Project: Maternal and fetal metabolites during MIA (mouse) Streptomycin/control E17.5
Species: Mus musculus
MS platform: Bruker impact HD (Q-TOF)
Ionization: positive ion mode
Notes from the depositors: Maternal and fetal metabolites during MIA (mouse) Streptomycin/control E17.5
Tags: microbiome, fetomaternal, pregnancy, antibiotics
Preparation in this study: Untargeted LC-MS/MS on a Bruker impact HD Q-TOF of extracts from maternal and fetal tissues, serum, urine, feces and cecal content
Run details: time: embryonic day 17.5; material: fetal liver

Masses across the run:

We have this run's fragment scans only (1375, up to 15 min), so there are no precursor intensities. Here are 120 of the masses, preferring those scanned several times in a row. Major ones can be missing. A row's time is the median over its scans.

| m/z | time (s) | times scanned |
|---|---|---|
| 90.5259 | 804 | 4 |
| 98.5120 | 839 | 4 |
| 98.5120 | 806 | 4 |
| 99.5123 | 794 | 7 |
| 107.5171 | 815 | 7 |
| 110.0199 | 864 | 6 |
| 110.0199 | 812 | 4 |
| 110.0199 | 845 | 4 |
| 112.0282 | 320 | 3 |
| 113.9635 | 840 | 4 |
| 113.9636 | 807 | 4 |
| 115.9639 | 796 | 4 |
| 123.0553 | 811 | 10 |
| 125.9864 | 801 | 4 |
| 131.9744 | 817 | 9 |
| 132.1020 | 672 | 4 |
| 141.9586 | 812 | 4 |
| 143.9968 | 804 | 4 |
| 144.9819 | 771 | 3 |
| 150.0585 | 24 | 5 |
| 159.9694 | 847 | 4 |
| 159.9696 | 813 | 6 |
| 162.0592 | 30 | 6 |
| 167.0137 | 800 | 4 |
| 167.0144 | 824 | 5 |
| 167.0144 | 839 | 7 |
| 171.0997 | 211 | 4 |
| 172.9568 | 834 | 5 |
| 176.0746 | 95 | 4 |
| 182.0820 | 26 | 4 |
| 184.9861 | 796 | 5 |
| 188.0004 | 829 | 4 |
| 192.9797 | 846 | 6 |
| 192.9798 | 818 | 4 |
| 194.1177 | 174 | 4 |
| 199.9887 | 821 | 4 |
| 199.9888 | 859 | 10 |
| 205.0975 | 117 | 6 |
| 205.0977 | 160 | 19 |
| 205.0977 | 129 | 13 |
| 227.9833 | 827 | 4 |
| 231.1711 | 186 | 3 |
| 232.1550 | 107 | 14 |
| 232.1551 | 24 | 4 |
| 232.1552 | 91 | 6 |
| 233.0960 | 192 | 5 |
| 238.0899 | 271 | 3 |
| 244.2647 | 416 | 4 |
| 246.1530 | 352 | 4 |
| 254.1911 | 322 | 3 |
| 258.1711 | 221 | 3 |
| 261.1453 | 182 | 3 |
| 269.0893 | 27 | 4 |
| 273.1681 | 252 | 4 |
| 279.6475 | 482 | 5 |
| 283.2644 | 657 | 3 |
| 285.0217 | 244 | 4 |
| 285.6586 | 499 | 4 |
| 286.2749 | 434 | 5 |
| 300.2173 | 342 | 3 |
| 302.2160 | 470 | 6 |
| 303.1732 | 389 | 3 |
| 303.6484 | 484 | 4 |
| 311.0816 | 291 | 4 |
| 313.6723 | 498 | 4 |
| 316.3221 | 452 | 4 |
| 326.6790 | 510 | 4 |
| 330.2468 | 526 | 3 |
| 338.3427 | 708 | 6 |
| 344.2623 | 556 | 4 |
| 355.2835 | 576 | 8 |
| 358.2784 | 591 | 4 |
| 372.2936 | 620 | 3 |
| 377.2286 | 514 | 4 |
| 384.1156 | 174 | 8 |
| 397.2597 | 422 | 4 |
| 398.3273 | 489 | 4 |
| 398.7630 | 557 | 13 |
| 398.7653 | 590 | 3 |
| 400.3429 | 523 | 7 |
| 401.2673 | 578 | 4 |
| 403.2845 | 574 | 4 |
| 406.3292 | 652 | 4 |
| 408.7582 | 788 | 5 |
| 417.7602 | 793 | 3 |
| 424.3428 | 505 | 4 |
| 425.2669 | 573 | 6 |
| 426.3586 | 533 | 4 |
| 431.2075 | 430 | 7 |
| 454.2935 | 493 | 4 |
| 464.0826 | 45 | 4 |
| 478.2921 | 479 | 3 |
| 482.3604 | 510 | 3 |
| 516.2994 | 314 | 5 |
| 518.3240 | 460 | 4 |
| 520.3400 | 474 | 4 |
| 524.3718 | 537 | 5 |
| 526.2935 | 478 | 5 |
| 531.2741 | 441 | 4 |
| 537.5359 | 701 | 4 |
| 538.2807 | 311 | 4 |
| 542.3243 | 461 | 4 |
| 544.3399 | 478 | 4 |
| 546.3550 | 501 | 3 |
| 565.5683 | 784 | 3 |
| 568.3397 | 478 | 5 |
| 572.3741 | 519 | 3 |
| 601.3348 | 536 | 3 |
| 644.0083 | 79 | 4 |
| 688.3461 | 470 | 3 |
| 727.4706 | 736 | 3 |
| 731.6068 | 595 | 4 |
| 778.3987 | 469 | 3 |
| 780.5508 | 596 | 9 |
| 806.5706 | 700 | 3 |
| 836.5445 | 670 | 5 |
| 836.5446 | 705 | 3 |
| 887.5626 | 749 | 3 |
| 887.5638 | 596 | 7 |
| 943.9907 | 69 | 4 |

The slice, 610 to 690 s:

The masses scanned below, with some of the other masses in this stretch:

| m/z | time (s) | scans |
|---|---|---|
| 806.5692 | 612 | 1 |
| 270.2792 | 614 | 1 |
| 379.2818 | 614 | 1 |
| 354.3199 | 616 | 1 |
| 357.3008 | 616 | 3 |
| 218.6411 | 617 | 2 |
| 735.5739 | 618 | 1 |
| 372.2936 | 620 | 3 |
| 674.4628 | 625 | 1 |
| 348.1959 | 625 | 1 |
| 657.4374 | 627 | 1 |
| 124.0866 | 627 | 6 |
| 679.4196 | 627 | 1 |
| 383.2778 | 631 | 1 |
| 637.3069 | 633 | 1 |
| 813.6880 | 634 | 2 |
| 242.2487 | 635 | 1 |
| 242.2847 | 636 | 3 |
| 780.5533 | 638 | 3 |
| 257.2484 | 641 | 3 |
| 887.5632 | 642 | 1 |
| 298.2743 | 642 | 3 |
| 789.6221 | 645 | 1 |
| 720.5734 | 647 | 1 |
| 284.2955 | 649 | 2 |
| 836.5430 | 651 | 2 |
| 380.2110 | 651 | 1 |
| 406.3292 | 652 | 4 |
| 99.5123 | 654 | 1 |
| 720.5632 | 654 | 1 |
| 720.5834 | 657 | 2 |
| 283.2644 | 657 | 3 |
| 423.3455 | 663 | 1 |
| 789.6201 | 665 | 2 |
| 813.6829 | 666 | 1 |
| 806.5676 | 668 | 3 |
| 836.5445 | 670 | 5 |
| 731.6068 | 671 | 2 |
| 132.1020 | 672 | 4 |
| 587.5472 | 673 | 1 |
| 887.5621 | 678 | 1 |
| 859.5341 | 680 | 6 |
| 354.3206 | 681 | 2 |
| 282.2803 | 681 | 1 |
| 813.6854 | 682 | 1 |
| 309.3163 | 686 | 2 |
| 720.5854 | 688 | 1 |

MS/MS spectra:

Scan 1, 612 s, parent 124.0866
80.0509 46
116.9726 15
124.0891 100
Composition C6H10N3+; not identified further. A better scan would help confirm this.

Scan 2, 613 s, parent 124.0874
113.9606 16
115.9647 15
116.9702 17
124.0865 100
Tentative composition C6H10N3+. A better scan would help confirm this.

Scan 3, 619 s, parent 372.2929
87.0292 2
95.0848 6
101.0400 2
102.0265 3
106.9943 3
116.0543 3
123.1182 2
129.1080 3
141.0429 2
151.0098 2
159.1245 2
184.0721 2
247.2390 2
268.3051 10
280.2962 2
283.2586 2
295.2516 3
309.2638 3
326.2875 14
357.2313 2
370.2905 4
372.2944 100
Precursor loses CH2O2 to 326.2875.

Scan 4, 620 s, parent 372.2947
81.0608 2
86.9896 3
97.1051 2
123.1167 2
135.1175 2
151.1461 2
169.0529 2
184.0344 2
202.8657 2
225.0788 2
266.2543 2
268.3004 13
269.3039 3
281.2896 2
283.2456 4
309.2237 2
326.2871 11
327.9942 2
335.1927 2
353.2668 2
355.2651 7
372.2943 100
Tentative formulas, best first: C21H42NO2S+ 0.76. If right, neutral C21H41NO2S, [M+H]+. Assuming C21H42NO2S+: assigned product ions: 355.2651 C21H39O2S+, 326.2871 C20H40NS+, 309.2237 C19H33OS+, 283.2456 C18H35S+, 268.3004 C18H38N+, 135.1175 C10H15+, 123.1167 C9H15+, 86.9896 C3H3OS+. Precursor loses CH2O2 to 326.2871.

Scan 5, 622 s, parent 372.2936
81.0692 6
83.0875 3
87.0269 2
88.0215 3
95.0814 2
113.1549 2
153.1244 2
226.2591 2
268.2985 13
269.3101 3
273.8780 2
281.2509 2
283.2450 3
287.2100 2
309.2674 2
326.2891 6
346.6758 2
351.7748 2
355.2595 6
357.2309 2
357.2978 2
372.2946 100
Tentative composition C21H42NO2S+.

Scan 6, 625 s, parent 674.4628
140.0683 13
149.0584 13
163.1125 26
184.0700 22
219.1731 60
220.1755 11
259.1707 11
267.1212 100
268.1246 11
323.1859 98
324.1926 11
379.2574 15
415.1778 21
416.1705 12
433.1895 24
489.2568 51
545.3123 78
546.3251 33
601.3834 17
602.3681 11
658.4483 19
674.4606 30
Tentatively CC(C)(C)c1cc(CCC(=O)OCC(CO)(CO)COC(=O)CCc2cc(C(C)(C)C)c(O)c(C(C)(C)C)c2)cc(C(C)(C)C)c1O or a related isomer (C39H60O8, [M+NH4]+). Estimated probability 0.51.
Peak formulas, by exact mass: 149.0584 C9H9O2+ | 163.1125 C11H15O+ | 219.1731 C15H23O+ | 259.1707 C17H23O2+ | 267.1212 C14H19O5+ | 323.1859 C18H27O5+ | 545.3123 C31H45O8+ | 602.3681 C34H52NO8+ | 674.4606 C39H64NO8+ (precursor)
Ranked candidates for C39H60O8 [M+NH4]+: 28% CC(C)(C)c1cc(CCC(=O)OCC(CO)(CO)COC(=O)CCc2cc(C(C)(C)C)c(O)c(C(C)(C)C)c2)cc(C(C)(C)C)c1O | 72% other

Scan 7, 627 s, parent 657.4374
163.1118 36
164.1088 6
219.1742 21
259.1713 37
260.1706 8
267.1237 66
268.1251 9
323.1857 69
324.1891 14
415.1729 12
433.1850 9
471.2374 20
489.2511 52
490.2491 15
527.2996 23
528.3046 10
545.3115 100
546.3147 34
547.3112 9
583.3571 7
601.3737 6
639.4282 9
Appears at about the same time as scan 6, and together they fit one molecule, C39H60O8, as [M+NH4]+ there and [M+H]+ here. Tentatively CC(C)(C)c1cc(CCC(=O)OCC(CO)(CO)COC(=O)CCc2cc(C(C)(C)C)c(O)c(C(C)(C)C)c2)cc(C(C)(C)C)c1O or a related isomer (C39H60O8, [M+H]+). Estimated probability 0.52.
Peak formulas, by exact mass: 163.1118 C11H15O+ | 219.1742 C15H23O+ | 259.1713 C17H23O2+ | 267.1237 C14H19O5+ | 323.1857 C18H27O5+ | 415.1729 C23H27O7+ | 433.1850 C23H29O8+ | 471.2374 C27H35O7+ | 489.2511 C27H37O8+ | 527.2996 C31H43O7+ | 545.3115 C31H45O8+ | 601.3737 C35H53O8+ | 639.4282 C39H59O7+
Ranked candidates for C39H60O8 [M+H]+: 35% CC(C)(C)c1cc(CCC(=O)OCC(CO)(CO)COC(=O)CCc2cc(C(C)(C)C)c(O)c(C(C)(C)C)c2)cc(C(C)(C)C)c1O | 4% CC(C)(C)c1cc(CCC(=O)OCC(C)(COC(=O)CCc2cc(C(C)(C)C)c(O)c(C(C)(C)C)c2)C(O)O)cc(C(C)(C)C)c1O | 61% other

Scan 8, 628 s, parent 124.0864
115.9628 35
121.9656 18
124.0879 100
Composition C6H10N3+; not identified further. A better scan would help confirm this.

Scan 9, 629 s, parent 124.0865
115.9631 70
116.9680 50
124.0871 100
Composition C6H10N3+; not identified further. A better scan would help confirm this.

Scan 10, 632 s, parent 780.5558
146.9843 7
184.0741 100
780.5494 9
Tentative composition C42H80NNaO8P+. Estimated probability 0.62. Likely class: Glycerophospholipids.
Peak formulas, by exact mass: 146.9843 C4H4O4P+ | 780.5494 C42H80NNaO8P+ (precursor)

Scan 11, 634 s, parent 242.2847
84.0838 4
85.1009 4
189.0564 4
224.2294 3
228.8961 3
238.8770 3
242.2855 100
Tentative composition C16H36N+.

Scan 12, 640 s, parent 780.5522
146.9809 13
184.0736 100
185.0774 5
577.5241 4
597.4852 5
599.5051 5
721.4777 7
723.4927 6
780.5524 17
Tentative composition C42H80NNaO8P+. Estimated probability 0.62.
Peak formulas, by exact mass: 146.9809 C2H5NaO4P+ | 721.4777 C39H71NaO8P+ | 723.4927 C39H73NaO8P+ | 780.5524 C42H80NNaO8P+ (precursor)

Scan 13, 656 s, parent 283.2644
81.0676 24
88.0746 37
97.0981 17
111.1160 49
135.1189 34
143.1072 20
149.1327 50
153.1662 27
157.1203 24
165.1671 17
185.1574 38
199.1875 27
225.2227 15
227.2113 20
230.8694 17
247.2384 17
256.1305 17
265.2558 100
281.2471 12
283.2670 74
Small ions: 111.1160 C8H15+.

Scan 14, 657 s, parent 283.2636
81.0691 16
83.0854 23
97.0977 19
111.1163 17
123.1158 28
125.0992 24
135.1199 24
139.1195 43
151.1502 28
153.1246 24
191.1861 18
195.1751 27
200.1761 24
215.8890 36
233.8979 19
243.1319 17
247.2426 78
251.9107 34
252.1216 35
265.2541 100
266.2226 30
Likely formula C18H34O2 ([M+H]+, ion C18H35O2+).

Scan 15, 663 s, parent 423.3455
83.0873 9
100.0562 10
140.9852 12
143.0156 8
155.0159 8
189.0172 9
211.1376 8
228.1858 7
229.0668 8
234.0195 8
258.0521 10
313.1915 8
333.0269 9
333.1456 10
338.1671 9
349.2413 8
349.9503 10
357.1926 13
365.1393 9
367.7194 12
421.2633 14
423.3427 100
Tentative composition C24H48NaO4+. Another ion of the same compound would help confirm this.

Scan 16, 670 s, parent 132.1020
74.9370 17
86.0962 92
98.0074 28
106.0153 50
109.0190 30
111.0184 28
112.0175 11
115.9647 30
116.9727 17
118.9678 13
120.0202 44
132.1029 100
Tentative composition C6H14NO2+. Some main peaks are unassigned, so the spectrum may be mixed.

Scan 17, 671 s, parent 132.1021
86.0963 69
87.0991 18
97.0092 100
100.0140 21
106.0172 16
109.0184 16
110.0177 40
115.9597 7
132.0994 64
Precursor loses CH2O2 to 86.0963. Small ions: 86.0963 C5H12N+.

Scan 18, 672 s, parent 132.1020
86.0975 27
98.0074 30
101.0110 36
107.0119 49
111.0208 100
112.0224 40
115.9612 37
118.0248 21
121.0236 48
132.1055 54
Precursor loses CH2O2 to 86.0975. Small ions: 86.0975 C5H12N+.

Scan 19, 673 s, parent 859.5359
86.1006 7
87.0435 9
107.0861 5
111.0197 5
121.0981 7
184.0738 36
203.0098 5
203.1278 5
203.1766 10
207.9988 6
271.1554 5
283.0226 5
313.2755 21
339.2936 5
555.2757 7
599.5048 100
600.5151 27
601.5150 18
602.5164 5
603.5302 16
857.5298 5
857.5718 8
Small ions: 107.0861 C8H11+, 87.0435 C4H7O2+.

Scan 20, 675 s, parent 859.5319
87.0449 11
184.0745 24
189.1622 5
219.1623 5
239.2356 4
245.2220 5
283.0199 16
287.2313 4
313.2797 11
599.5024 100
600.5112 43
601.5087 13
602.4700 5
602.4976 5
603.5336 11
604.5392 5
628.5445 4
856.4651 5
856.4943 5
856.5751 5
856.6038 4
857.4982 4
Likely formula C45H79O13P ([M+H]+, ion C45H80O13P+). Estimated probability 0.75. Likely class: Glycerophospholipids.
Peak formulas, by exact mass: 87.0449 C4H7O2+ | 189.1622 C14H21+ | 239.2356 C16H31O+ | 283.0199 C8H12O9P+ | 599.5024 C39H67O4+ | 603.5336 C39H71O4+

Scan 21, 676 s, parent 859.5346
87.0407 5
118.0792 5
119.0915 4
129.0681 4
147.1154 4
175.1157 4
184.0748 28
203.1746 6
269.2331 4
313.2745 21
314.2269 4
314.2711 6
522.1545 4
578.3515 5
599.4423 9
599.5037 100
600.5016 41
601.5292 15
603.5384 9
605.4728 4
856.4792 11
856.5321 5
Likely formula C45H79O13P ([M+H]+, ion C45H80O13P+). Estimated probability 0.75.
Peak formulas, by exact mass: 313.2745 C19H37O3+ | 599.4423 C34H64O6P+ | 599.5037 C39H67O4+ | 603.5384 C39H71O4+

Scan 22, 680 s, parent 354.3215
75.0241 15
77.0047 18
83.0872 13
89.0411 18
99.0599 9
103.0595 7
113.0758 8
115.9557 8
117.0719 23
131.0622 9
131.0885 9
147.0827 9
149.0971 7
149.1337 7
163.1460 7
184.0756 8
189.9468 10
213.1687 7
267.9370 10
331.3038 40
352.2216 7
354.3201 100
Small ions: 149.1337 C11H17+, 149.0971 C10H13O+.

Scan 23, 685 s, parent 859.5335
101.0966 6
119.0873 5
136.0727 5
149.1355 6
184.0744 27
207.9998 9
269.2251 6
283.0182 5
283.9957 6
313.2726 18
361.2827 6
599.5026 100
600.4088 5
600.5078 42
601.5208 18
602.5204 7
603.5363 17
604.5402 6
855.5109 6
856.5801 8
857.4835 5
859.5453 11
Likely formula C45H79O13P ([M+H]+, ion C45H80O13P+). Estimated probability 0.75.
Peak formulas, by exact mass: 101.0966 C6H13O+ | 269.2251 C20H29+ | 313.2726 C19H37O3+ | 599.5026 C39H67O4+ | 601.5208 C39H69O4+ | 603.5363 C39H71O4+

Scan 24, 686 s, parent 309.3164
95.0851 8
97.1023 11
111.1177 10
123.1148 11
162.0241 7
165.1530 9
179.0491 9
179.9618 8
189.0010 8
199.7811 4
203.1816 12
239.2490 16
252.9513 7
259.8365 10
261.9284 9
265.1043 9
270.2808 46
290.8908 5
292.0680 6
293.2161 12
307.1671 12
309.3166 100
Small ions: 111.1177 C8H15+, 97.1023 C7H13+.

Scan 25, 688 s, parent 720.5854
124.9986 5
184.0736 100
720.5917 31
Tentative composition C40H83NO7P+. A better scan would help confirm this. Estimated probability 0.57.
Peak formulas, by exact mass: 124.9986 C2H6O4P+ | 184.0736 C5H15NO4P+ | 720.5917 C40H83NO7P+ (precursor)

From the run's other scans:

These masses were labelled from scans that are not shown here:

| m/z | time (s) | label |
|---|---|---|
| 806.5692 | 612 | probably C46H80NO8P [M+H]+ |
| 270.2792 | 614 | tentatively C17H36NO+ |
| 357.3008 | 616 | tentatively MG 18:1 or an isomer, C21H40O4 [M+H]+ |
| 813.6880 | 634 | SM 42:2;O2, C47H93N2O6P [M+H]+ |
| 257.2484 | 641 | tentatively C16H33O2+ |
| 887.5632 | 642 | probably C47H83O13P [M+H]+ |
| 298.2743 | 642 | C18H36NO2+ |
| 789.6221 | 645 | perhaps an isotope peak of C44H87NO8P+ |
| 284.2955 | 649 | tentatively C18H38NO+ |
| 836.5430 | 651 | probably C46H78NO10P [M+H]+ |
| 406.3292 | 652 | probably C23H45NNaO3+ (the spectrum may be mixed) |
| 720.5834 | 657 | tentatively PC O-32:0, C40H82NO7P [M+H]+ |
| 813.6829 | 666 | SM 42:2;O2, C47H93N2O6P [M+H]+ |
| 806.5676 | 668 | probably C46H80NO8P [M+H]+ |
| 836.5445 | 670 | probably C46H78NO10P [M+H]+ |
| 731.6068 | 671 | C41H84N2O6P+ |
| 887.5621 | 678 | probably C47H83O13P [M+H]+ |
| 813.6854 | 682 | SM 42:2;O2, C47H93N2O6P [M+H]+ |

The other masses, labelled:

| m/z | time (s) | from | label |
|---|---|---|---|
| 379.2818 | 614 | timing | probably [M+Na]+ of the molecule that gives 357.3008 (tentatively MG 18:1 or an isomer) |
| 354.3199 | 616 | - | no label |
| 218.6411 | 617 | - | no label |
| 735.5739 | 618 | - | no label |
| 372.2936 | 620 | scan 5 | tentatively C21H42NO2S+ |
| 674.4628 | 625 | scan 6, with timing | probably [M+NH4]+ of the molecule that gives 657.4374 (C39H60O8), usually a lab contaminant |
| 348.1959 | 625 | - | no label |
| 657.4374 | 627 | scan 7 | tentatively CC(C)(C)c1cc(CCC(=O)OCC(CO)(CO)COC(=O)CCc2cc(C(C)(C)C)c(O)c(C(C)(C)C)c2)cc(C(C)(C)C)c1O or an isomer, C39H60O8 [M+H]+, usually a lab contaminant |
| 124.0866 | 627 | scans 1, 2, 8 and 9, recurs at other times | probably C6H10N3+ (perhaps background, or a peak's tail) |
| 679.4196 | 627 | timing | probably [M+Na]+ of the molecule that gives 657.4374 (C39H60O8), usually a lab contaminant |
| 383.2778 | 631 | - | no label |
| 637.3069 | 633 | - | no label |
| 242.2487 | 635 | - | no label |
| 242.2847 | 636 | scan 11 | tentatively C16H36N+ |
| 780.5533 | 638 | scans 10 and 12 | tentatively C42H80NNaO8P+ |
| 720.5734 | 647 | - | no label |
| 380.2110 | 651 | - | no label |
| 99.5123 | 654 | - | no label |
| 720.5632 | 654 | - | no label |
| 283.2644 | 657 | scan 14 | probably C18H34O2 [M+H]+ |
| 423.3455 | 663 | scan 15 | tentatively C24H48NaO4+ |
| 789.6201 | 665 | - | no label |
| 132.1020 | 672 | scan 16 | tentatively C6H14NO2+ (the spectrum may be mixed) |
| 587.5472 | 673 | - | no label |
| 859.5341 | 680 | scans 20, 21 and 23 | probably C45H79O13P [M+H]+ |
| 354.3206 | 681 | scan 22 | no label |
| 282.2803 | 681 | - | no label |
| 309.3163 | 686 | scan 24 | no label |
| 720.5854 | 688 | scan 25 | tentatively C40H83NO7P+ |

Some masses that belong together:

- At 616 s, 2 masses probably come from one molecule, tentatively MG 18:1 or an isomer (C21H40O4): 357.3008 [M+H]+ and 379.2818 [M+Na]+.
- At 627 s, 3 masses probably come from one molecule, tentatively CC(C)(C)c1cc(CCC(=O)OCC(CO)(CO)COC(=O)CCc2cc(C(C)(C)C)c(O)c(C(C)(C)C)c2)cc(C(C)(C)C)c1O or an isomer (C39H60O8), usually a lab contaminant: 657.4374 [M+H]+, 679.4196 [M+Na]+ and 674.4628 [M+NH4]+.